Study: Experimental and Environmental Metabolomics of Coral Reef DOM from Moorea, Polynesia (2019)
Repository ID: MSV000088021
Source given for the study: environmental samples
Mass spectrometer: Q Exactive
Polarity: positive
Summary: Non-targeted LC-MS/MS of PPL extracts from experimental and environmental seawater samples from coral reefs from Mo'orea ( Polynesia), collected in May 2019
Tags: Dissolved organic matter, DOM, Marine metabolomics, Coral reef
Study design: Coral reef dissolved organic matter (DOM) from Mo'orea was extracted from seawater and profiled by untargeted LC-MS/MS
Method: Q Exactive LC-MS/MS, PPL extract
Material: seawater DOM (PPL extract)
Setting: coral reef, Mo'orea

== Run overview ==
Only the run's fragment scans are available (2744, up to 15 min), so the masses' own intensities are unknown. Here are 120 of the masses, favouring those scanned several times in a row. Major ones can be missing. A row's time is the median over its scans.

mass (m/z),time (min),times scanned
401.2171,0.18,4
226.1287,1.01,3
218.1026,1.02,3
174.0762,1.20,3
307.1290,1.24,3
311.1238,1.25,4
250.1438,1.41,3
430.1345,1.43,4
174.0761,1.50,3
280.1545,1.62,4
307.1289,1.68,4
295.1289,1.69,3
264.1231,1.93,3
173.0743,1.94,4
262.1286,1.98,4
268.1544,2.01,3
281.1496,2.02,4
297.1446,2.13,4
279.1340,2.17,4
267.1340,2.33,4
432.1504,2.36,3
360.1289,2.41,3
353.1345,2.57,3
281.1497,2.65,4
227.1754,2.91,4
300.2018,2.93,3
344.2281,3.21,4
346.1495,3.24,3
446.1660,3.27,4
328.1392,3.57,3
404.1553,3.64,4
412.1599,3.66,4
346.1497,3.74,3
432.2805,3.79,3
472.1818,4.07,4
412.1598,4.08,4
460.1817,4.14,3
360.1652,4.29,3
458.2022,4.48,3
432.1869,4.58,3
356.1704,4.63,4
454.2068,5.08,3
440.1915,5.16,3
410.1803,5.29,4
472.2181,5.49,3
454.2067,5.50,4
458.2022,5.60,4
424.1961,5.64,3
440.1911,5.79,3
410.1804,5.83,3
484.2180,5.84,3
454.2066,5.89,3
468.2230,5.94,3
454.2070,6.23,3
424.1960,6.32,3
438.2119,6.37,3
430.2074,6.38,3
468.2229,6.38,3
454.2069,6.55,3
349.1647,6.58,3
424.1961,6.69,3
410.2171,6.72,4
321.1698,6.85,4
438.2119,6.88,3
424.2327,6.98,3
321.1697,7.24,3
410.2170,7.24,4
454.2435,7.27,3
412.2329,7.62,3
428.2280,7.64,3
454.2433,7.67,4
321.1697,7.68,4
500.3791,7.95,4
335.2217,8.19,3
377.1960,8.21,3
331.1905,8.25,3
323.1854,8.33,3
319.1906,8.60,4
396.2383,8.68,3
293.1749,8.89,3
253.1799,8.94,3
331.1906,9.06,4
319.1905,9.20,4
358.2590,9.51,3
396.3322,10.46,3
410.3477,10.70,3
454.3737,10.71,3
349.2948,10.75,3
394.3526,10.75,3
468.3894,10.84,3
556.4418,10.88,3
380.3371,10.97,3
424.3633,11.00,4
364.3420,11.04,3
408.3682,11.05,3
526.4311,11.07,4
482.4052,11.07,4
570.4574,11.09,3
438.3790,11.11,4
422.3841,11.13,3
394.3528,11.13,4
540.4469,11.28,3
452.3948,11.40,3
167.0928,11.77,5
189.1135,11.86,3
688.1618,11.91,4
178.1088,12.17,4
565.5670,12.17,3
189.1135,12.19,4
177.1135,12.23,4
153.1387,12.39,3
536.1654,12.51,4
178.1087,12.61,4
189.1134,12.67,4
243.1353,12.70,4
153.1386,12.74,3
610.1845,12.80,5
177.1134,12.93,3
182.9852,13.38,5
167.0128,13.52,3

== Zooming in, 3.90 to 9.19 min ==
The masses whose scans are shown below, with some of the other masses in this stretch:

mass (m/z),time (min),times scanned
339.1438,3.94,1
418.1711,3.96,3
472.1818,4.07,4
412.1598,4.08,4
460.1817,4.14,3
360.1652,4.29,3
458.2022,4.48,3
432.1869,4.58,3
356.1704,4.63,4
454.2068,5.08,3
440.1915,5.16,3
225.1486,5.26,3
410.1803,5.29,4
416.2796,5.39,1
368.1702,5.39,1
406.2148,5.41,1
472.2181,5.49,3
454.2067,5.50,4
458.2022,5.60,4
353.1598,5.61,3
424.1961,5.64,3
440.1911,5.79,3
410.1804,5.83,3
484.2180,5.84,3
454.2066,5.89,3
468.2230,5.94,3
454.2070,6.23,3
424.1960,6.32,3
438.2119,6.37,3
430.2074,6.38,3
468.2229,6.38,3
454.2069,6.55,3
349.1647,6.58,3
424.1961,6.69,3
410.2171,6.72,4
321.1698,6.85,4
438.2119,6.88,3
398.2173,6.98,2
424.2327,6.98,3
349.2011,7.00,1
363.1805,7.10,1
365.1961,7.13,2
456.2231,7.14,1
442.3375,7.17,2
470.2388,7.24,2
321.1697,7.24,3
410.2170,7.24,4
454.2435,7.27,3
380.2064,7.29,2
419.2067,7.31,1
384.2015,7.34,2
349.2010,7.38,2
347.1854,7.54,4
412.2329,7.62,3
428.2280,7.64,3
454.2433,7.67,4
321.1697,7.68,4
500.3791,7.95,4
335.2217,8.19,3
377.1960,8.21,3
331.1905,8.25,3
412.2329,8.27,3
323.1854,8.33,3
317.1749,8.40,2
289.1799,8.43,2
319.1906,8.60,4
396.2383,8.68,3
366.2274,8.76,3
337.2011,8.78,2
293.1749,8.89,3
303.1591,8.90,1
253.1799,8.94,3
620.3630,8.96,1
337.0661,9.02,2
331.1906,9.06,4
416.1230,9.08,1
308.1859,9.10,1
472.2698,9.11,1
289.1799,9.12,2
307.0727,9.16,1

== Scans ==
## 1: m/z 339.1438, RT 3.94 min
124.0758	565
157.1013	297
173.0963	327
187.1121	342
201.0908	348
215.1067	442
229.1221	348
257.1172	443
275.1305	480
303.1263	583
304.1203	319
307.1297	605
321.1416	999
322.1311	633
Ion C17H23O7+, likely [M+H]+ of C17H22O7; structure open. (p = 0.90).
Assigned peaks:
m/z 157.1013 C12H13+
m/z 173.0963 C12H13O+
m/z 187.1121 C13H15O+
m/z 201.0908 C13H13O2+
m/z 215.1067 C14H15O2+
m/z 229.1221 C15H17O2+
m/z 257.1172 C16H17O3+

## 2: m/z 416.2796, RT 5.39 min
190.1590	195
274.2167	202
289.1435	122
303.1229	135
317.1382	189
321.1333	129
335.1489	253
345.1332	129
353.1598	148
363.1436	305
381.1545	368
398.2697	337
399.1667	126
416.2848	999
Neutral losses: H2O to 398.2697. Formula: undetermined. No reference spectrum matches.

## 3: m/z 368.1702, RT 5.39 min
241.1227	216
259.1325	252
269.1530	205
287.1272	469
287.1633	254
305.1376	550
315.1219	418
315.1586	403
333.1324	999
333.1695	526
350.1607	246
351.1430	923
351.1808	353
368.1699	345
Composition C18H26NO7+; not identified further. (p = 1.00).
Assigned peaks:
m/z 241.1227 C16H17O2+
m/z 259.1325 C16H19O3+
m/z 287.1272 C17H19O4+
m/z 305.1376 C17H21O5+
m/z 315.1219 C18H19O5+
m/z 350.1607 C18H24NO6+
m/z 368.1699 C18H26NO7+ (precursor)

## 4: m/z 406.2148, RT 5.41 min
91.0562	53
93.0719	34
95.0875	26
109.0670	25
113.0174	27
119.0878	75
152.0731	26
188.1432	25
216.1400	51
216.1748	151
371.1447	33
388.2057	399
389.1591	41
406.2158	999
Composition C23H33ClNO3+; not identified further. This scan alone may not settle the call.

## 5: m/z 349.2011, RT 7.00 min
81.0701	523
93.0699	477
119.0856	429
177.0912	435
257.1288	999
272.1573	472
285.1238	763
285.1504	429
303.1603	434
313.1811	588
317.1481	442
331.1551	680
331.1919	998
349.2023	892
Ion C20H29O5+, likely [M+H]+ of C20H28O5; structure open. (p = 0.85).
Assigned peaks:
m/z 81.0701 C6H9+
m/z 93.0699 C7H9+
m/z 119.0856 C9H11+
m/z 177.0912 C11H13O2+
m/z 349.2023 C20H29O5+ (precursor)

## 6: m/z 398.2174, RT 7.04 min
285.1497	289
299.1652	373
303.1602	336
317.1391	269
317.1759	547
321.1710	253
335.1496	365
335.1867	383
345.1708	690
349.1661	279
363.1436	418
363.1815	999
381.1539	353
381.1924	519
Ion C20H32NO7+, likely [M+NH4]+ of C20H28O7; structure open. (p = 0.97).
Assigned peaks:
m/z 285.1497 C18H21O3+
m/z 299.1652 C19H23O3+
m/z 303.1602 C18H23O4+
m/z 317.1391 C18H21O5+
m/z 317.1759 C19H25O4+
m/z 335.1496 C18H23O6+
m/z 345.1708 C20H25O5+

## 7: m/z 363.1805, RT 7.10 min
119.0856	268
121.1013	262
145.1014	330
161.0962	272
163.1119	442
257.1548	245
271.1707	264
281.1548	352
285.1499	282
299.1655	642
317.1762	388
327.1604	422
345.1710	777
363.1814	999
Ion C20H27O6+, likely [M+H]+ of C20H26O6; structure open. (p = 0.92).
Assigned peaks:
m/z 119.0856 C9H11+
m/z 121.1013 C9H13+
m/z 161.0962 C11H13O+
m/z 163.1119 C11H15O+
m/z 257.1548 C17H21O2+
m/z 363.1814 C20H27O6+ (precursor)

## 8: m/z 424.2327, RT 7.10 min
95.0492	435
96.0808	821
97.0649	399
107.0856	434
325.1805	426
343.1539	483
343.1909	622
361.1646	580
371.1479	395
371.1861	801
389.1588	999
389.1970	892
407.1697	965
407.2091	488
Composition C22H34NO7+; not identified further. (p = 0.99).
Assigned peaks:
m/z 95.0492 C6H7O+
m/z 97.0649 C6H9O+
m/z 107.0856 C8H11+
m/z 325.1805 C21H25O3+
m/z 343.1539 C20H23O5+
m/z 343.1909 C21H27O4+
m/z 361.1646 C20H25O6+
m/z 371.1861 C22H27O5+
m/z 389.1970 C22H29O6+

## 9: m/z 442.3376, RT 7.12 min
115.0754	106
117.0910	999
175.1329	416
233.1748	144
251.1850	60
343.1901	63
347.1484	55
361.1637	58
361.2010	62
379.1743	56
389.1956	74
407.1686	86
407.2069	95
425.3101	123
[M+NH4]+ of C21H44O8; a weak lead is PPG (7), CC(O)COC(C)COC(C)COC(C)COC(C)COC(C)COC(C)CO or something close to it. This scan alone may not settle the call. (p = 0.53).
Assigned peaks:
m/z 115.0754 C6H11O2+
m/z 117.0910 C6H13O2+
m/z 175.1329 C9H19O3+
m/z 233.1748 C12H25O4+
m/z 251.1850 C12H27O5+
m/z 425.3101 C21H45O8+
Possible structures for C21H44O8 [M+NH4]+ (probability):
PPG (7), CC(O)COC(C)COC(C)COC(C)COC(C)COC(C)COC(C)CO, p=7%
OCCCOCCCOCCCOCCCOCCCOCCCOCCCO, p=3%
not listed, p=90%

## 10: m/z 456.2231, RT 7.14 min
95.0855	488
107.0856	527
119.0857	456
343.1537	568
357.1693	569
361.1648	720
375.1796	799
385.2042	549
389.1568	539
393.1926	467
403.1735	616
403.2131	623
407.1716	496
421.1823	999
Ion C22H34NO9+, likely [M+NH4]+ of C22H30O9; structure open. (p = 0.95).
Assigned peaks:
m/z 95.0855 C7H11+
m/z 107.0856 C8H11+
m/z 119.0857 C9H11+
m/z 343.1537 C20H23O5+
m/z 357.1693 C21H25O5+
m/z 361.1648 C20H25O6+
m/z 375.1796 C21H27O6+

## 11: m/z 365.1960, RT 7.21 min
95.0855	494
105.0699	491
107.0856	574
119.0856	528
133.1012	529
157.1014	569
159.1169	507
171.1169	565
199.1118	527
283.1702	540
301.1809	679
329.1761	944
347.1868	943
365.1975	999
Ion C20H29O6+, likely [M+H]+ of C20H28O6; structure open. (p = 0.97).
Assigned peaks:
m/z 95.0855 C7H11+
m/z 105.0699 C8H9+
m/z 107.0856 C8H11+
m/z 119.0856 C9H11+
m/z 157.1014 C12H13+
m/z 159.1169 C12H15+
m/z 171.1169 C13H15+
m/z 199.1118 C14H15O+
m/z 283.1702 C19H23O2+
m/z 301.1809 C19H25O3+
m/z 365.1975 C20H29O6+ (precursor)

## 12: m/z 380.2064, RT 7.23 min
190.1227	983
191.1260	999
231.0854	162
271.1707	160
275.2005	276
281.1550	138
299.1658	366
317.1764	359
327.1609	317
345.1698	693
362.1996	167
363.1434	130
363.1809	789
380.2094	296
Composition C20H30NO6+; not identified further.

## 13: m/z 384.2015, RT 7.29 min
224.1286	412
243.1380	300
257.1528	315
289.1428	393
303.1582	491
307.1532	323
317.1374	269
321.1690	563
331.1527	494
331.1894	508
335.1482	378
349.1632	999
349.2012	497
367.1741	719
Composition C19H30NO7+; not identified further. (p = 1.00).
Assigned peaks:
m/z 224.1286 C12H18NO3+
m/z 243.1380 C16H19O2+
m/z 257.1528 C17H21O2+
m/z 289.1428 C17H21O4+
m/z 321.1690 C18H25O5+
m/z 335.1482 C18H23O6+

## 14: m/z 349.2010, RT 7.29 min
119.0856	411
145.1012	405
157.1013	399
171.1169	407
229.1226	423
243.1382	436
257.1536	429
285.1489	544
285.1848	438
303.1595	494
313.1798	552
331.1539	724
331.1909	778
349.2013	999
Ion C20H29O5+, likely [M+H]+ of C20H28O5; structure open. (p = 0.89).
Assigned peaks:
m/z 119.0856 C9H11+
m/z 157.1013 C12H13+
m/z 171.1169 C13H15+
m/z 229.1226 C15H17O2+
m/z 243.1382 C16H19O2+
m/z 257.1536 C17H21O2+
m/z 285.1489 C18H21O3+
m/z 285.1848 C19H25O2+
m/z 303.1595 C18H23O4+
m/z 313.1798 C20H25O3+
m/z 331.1909 C20H27O4+
m/z 349.2013 C20H29O5+ (precursor)

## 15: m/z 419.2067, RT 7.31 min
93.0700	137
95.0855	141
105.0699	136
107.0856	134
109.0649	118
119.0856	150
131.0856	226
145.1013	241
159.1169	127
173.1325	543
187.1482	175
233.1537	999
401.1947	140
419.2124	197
Composition C23H31O7+; not identified further. This scan alone may not settle the call. (p = 0.97).
Assigned peaks:
m/z 93.0700 C7H9+
m/z 95.0855 C7H11+
m/z 105.0699 C8H9+
m/z 107.0856 C8H11+
m/z 109.0649 C7H9O+
m/z 119.0856 C9H11+
m/z 131.0856 C10H11+
m/z 159.1169 C12H15+
m/z 173.1325 C13H17+
m/z 187.1482 C14H19+
m/z 233.1537 C15H21O2+

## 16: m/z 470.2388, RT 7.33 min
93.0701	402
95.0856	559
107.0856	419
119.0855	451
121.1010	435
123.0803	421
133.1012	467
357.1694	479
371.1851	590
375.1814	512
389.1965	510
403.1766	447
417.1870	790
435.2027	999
Best ion formula, uncertain: C23H36NO9+. (p = 0.58).
Assigned peaks:
m/z 93.0701 C7H9+
m/z 95.0856 C7H11+
m/z 107.0856 C8H11+
m/z 119.0855 C9H11+
m/z 121.1010 C9H13+
m/z 123.0803 C8H11O+
m/z 357.1694 C21H25O5+
m/z 371.1851 C22H27O5+
m/z 375.1814 C21H27O6+
m/z 389.1965 C22H29O6+
m/z 403.1766 C22H27O7+
m/z 435.2027 C23H31O8+

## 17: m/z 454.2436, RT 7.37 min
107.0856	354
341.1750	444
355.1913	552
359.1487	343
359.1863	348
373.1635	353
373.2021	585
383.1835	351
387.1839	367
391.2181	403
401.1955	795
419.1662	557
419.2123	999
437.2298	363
Ion C23H36NO8+, likely [M+NH4]+ of C23H32O8; structure open. (p = 0.96).
Assigned peaks:
m/z 107.0856 C8H11+
m/z 341.1750 C21H25O4+
m/z 355.1913 C22H27O4+
m/z 359.1487 C20H23O6+
m/z 359.1863 C21H27O5+
m/z 373.2021 C22H29O5+
m/z 401.1955 C23H29O6+

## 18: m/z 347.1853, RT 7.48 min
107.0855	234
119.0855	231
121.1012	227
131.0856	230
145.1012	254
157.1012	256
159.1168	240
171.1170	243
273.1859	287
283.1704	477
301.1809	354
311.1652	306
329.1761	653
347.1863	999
Composition C20H27O5+; not identified further. (p = 1.00).
Assigned peaks:
m/z 107.0855 C8H11+
m/z 119.0855 C9H11+
m/z 121.1012 C9H13+
m/z 131.0856 C10H11+
m/z 157.1012 C12H13+
m/z 159.1168 C12H15+
m/z 171.1170 C13H15+
m/z 273.1859 C18H25O2+
m/z 283.1704 C19H23O2+
m/z 301.1809 C19H25O3+
m/z 311.1652 C20H23O3+
m/z 347.1863 C20H27O5+ (precursor)

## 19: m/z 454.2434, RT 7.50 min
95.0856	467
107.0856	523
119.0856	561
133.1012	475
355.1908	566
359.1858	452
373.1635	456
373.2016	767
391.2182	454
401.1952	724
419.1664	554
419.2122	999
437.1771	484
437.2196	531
Ion C23H36NO8+, likely [M+NH4]+ of C23H32O8; structure open. (p = 0.96).
Assigned peaks:
m/z 95.0856 C7H11+
m/z 107.0856 C8H11+
m/z 119.0856 C9H11+
m/z 355.1908 C22H27O4+
m/z 359.1858 C21H27O5+
m/z 373.2016 C22H29O5+
m/z 401.1952 C23H29O6+

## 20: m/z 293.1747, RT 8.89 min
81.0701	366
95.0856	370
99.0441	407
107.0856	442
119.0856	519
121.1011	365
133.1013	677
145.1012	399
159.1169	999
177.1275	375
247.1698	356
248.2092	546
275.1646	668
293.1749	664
Composition C17H25O4+; not identified further. (p = 1.00).
Assigned peaks:
m/z 81.0701 C6H9+
m/z 95.0856 C7H11+
m/z 99.0441 C5H7O2+
m/z 107.0856 C8H11+
m/z 119.0856 C9H11+
m/z 121.1011 C9H13+
m/z 159.1169 C12H15+
m/z 177.1275 C12H17O+
m/z 247.1698 C16H23O2+
m/z 275.1646 C17H23O3+
m/z 293.1749 C17H25O4+ (precursor)

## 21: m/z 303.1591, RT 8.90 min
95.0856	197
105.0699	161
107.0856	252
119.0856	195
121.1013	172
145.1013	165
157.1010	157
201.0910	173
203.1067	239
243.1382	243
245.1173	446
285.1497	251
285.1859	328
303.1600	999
Composition C18H23O4+; not identified further. (p = 1.00).
Assigned peaks:
m/z 95.0856 C7H11+
m/z 105.0699 C8H9+
m/z 107.0856 C8H11+
m/z 119.0856 C9H11+
m/z 121.1013 C9H13+
m/z 157.1010 C12H13+
m/z 201.0910 C13H13O2+
m/z 203.1067 C13H15O2+
m/z 243.1382 C16H19O2+
m/z 245.1173 C15H17O3+
m/z 303.1600 C18H23O4+ (precursor)

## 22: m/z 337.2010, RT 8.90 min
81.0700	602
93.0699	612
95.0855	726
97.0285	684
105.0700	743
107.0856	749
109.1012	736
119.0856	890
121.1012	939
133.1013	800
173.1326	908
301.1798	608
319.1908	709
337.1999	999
Composition C19H29O5+; not identified further. (p = 1.00).
Assigned peaks:
m/z 81.0700 C6H9+
m/z 93.0699 C7H9+
m/z 95.0855 C7H11+
m/z 97.0285 C5H5O2+
m/z 105.0700 C8H9+
m/z 107.0856 C8H11+
m/z 109.1012 C8H13+
m/z 119.0856 C9H11+
m/z 121.1012 C9H13+
m/z 173.1326 C13H17+
m/z 301.1798 C19H25O3+
m/z 319.1908 C19H27O4+
m/z 337.1999 C19H29O5+ (precursor)

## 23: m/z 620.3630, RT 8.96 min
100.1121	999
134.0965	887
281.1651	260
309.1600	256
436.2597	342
Best ion formula, uncertain: C30H54NO12+. This scan alone may not settle the call. (p = 0.64)

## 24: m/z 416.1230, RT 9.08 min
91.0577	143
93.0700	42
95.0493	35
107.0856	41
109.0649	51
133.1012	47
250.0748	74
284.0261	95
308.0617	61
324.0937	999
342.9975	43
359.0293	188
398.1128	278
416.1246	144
Neutral losses: H2O to 398.1128. Small ions: 109.0649 C7H9O+. Formula: undetermined. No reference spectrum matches.

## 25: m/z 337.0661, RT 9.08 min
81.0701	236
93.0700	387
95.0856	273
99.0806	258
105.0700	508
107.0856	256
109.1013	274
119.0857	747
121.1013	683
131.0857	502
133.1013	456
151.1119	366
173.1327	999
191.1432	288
Small ions: 131.0857 C10H11+, 121.1013 C9H13+, 119.0857 C9H11+, 109.1013 C8H13+, 107.0856 C8H11+, 105.0700 C8H9+, 99.0806 C6H11O+, 95.0856 C7H11+, 93.0700 C7H9+, 81.0701 C6H9+. Tentative formulas, best first: C14H18BrN4O+, score 0.09. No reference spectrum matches.

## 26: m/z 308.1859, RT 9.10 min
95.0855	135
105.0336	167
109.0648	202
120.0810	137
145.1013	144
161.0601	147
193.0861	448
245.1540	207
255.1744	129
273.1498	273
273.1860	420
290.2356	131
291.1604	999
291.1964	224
Ion C17H26NO4+, likely [M+NH4]+ of C17H22O4; structure open. (p = 0.92).
Assigned peaks:
m/z 95.0855 C7H11+
m/z 105.0336 C7H5O+
m/z 109.0648 C7H9O+
m/z 161.0601 C10H9O2+
m/z 193.0861 C11H13O3+
m/z 245.1540 C16H21O2+

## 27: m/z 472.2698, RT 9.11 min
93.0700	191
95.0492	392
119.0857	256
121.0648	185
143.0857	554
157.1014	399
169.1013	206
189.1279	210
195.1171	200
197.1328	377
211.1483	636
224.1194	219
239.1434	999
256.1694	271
Best ion formula, uncertain: C27H38NO6+. (p = 0.56).
Assigned peaks:
m/z 93.0700 C7H9+
m/z 95.0492 C6H7O+
m/z 119.0857 C9H11+
m/z 121.0648 C8H9O+
m/z 143.0857 C11H11+
m/z 157.1014 C12H13+
m/z 169.1013 C13H13+
m/z 189.1279 C13H17O+
m/z 195.1171 C15H15+
m/z 197.1328 C15H17+
m/z 211.1483 C16H19+
m/z 224.1194 C16H16O+•
m/z 239.1434 C17H19O+
m/z 256.1694 C17H22NO+

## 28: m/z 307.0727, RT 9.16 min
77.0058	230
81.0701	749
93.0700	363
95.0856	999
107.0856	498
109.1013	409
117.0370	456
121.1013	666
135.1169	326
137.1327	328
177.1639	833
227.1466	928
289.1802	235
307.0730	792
Small ions: 121.1013 C9H13+, 109.1013 C8H13+, 107.0856 C8H11+, 95.0856 C7H11+, 93.0700 C7H9+, 81.0701 C6H9+. Formula: undetermined. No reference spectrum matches.

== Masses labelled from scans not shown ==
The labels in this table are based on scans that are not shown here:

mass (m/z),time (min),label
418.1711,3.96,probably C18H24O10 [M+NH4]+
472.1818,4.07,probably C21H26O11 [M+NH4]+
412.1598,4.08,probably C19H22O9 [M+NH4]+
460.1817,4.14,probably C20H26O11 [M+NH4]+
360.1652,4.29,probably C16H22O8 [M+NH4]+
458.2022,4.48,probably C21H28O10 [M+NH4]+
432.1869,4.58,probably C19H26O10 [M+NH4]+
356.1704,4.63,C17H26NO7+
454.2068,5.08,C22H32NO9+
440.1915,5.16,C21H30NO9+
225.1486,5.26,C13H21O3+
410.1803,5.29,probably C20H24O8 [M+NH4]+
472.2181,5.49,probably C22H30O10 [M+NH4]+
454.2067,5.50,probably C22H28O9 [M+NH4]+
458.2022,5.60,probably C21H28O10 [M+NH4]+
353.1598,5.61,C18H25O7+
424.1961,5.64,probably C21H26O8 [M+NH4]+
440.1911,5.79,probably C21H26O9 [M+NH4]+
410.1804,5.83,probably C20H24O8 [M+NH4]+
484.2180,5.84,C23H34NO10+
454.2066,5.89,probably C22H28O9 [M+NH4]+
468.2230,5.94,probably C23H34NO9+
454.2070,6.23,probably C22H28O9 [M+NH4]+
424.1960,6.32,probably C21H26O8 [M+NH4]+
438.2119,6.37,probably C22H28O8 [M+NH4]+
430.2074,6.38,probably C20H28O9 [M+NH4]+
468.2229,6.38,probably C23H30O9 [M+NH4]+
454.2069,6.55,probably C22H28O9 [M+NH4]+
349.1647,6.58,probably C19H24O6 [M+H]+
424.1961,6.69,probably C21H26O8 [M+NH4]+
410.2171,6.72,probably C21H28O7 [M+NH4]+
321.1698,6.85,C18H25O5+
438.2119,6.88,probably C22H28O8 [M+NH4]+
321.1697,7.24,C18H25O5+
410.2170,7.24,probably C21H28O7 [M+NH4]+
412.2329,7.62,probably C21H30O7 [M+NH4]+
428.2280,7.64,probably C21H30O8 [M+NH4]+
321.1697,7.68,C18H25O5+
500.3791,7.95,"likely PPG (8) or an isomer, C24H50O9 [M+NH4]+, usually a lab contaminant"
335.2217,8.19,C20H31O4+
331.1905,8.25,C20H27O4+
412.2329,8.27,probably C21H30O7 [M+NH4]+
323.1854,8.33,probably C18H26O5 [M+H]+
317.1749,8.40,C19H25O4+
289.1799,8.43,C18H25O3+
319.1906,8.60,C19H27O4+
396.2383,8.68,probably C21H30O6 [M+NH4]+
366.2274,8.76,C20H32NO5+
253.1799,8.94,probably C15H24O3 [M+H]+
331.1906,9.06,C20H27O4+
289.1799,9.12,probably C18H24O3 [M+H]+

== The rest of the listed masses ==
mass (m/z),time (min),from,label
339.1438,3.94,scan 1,probably C17H22O7 [M+H]+
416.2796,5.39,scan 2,not assigned
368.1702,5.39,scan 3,C18H26NO7+
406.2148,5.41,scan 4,probably C23H33ClNO3+
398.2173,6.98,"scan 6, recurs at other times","probably C20H28O7 [M+NH4]+ (perhaps background, or a peak's tail)"
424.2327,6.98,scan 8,C22H34NO7+
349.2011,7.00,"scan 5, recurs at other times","probably C20H28O5 [M+H]+ (perhaps background, or a peak's tail)"
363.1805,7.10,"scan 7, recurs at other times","probably C20H26O6 [M+H]+ (perhaps background, or a peak's tail)"
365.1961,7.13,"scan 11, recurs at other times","probably C20H28O6 [M+H]+ (perhaps background, or a peak's tail)"
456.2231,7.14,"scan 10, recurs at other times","probably C22H30O9 [M+NH4]+ (perhaps background, or a peak's tail)"
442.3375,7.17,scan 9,"tentatively PPG (7) or an isomer, C21H44O8 [M+NH4]+, usually a lab contaminant"
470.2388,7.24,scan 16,tentatively C23H36NO9+
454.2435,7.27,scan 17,probably C23H32O8 [M+NH4]+
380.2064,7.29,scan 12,probably C20H30NO6+
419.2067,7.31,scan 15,probably C23H31O7+
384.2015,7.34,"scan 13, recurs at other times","C19H30NO7+ (perhaps background, or a peak's tail)"
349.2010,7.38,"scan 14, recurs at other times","probably C20H28O5 [M+H]+ (perhaps background, or a peak's tail)"
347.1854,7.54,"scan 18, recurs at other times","C20H27O5+ (perhaps background, or a peak's tail)"
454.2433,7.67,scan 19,probably C23H32O8 [M+NH4]+
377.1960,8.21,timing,probably [M+H-H2O]+ of the molecule that gives 412.2329 (C21H30O7)
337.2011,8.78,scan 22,C19H29O5+
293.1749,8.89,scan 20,C17H25O4+
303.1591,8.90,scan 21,C18H23O4+
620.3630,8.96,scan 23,tentatively C30H54NO12+
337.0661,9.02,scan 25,not assigned
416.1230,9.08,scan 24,not assigned
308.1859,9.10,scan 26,probably C17H22O4 [M+NH4]+
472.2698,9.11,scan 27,tentatively C27H38NO6+
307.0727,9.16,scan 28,not assigned

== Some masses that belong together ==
- At 8.27 min, 2 masses probably come from one molecule, C21H30O7: 412.2329 [M+NH4]+ and 377.1960 [M+H-H2O]+.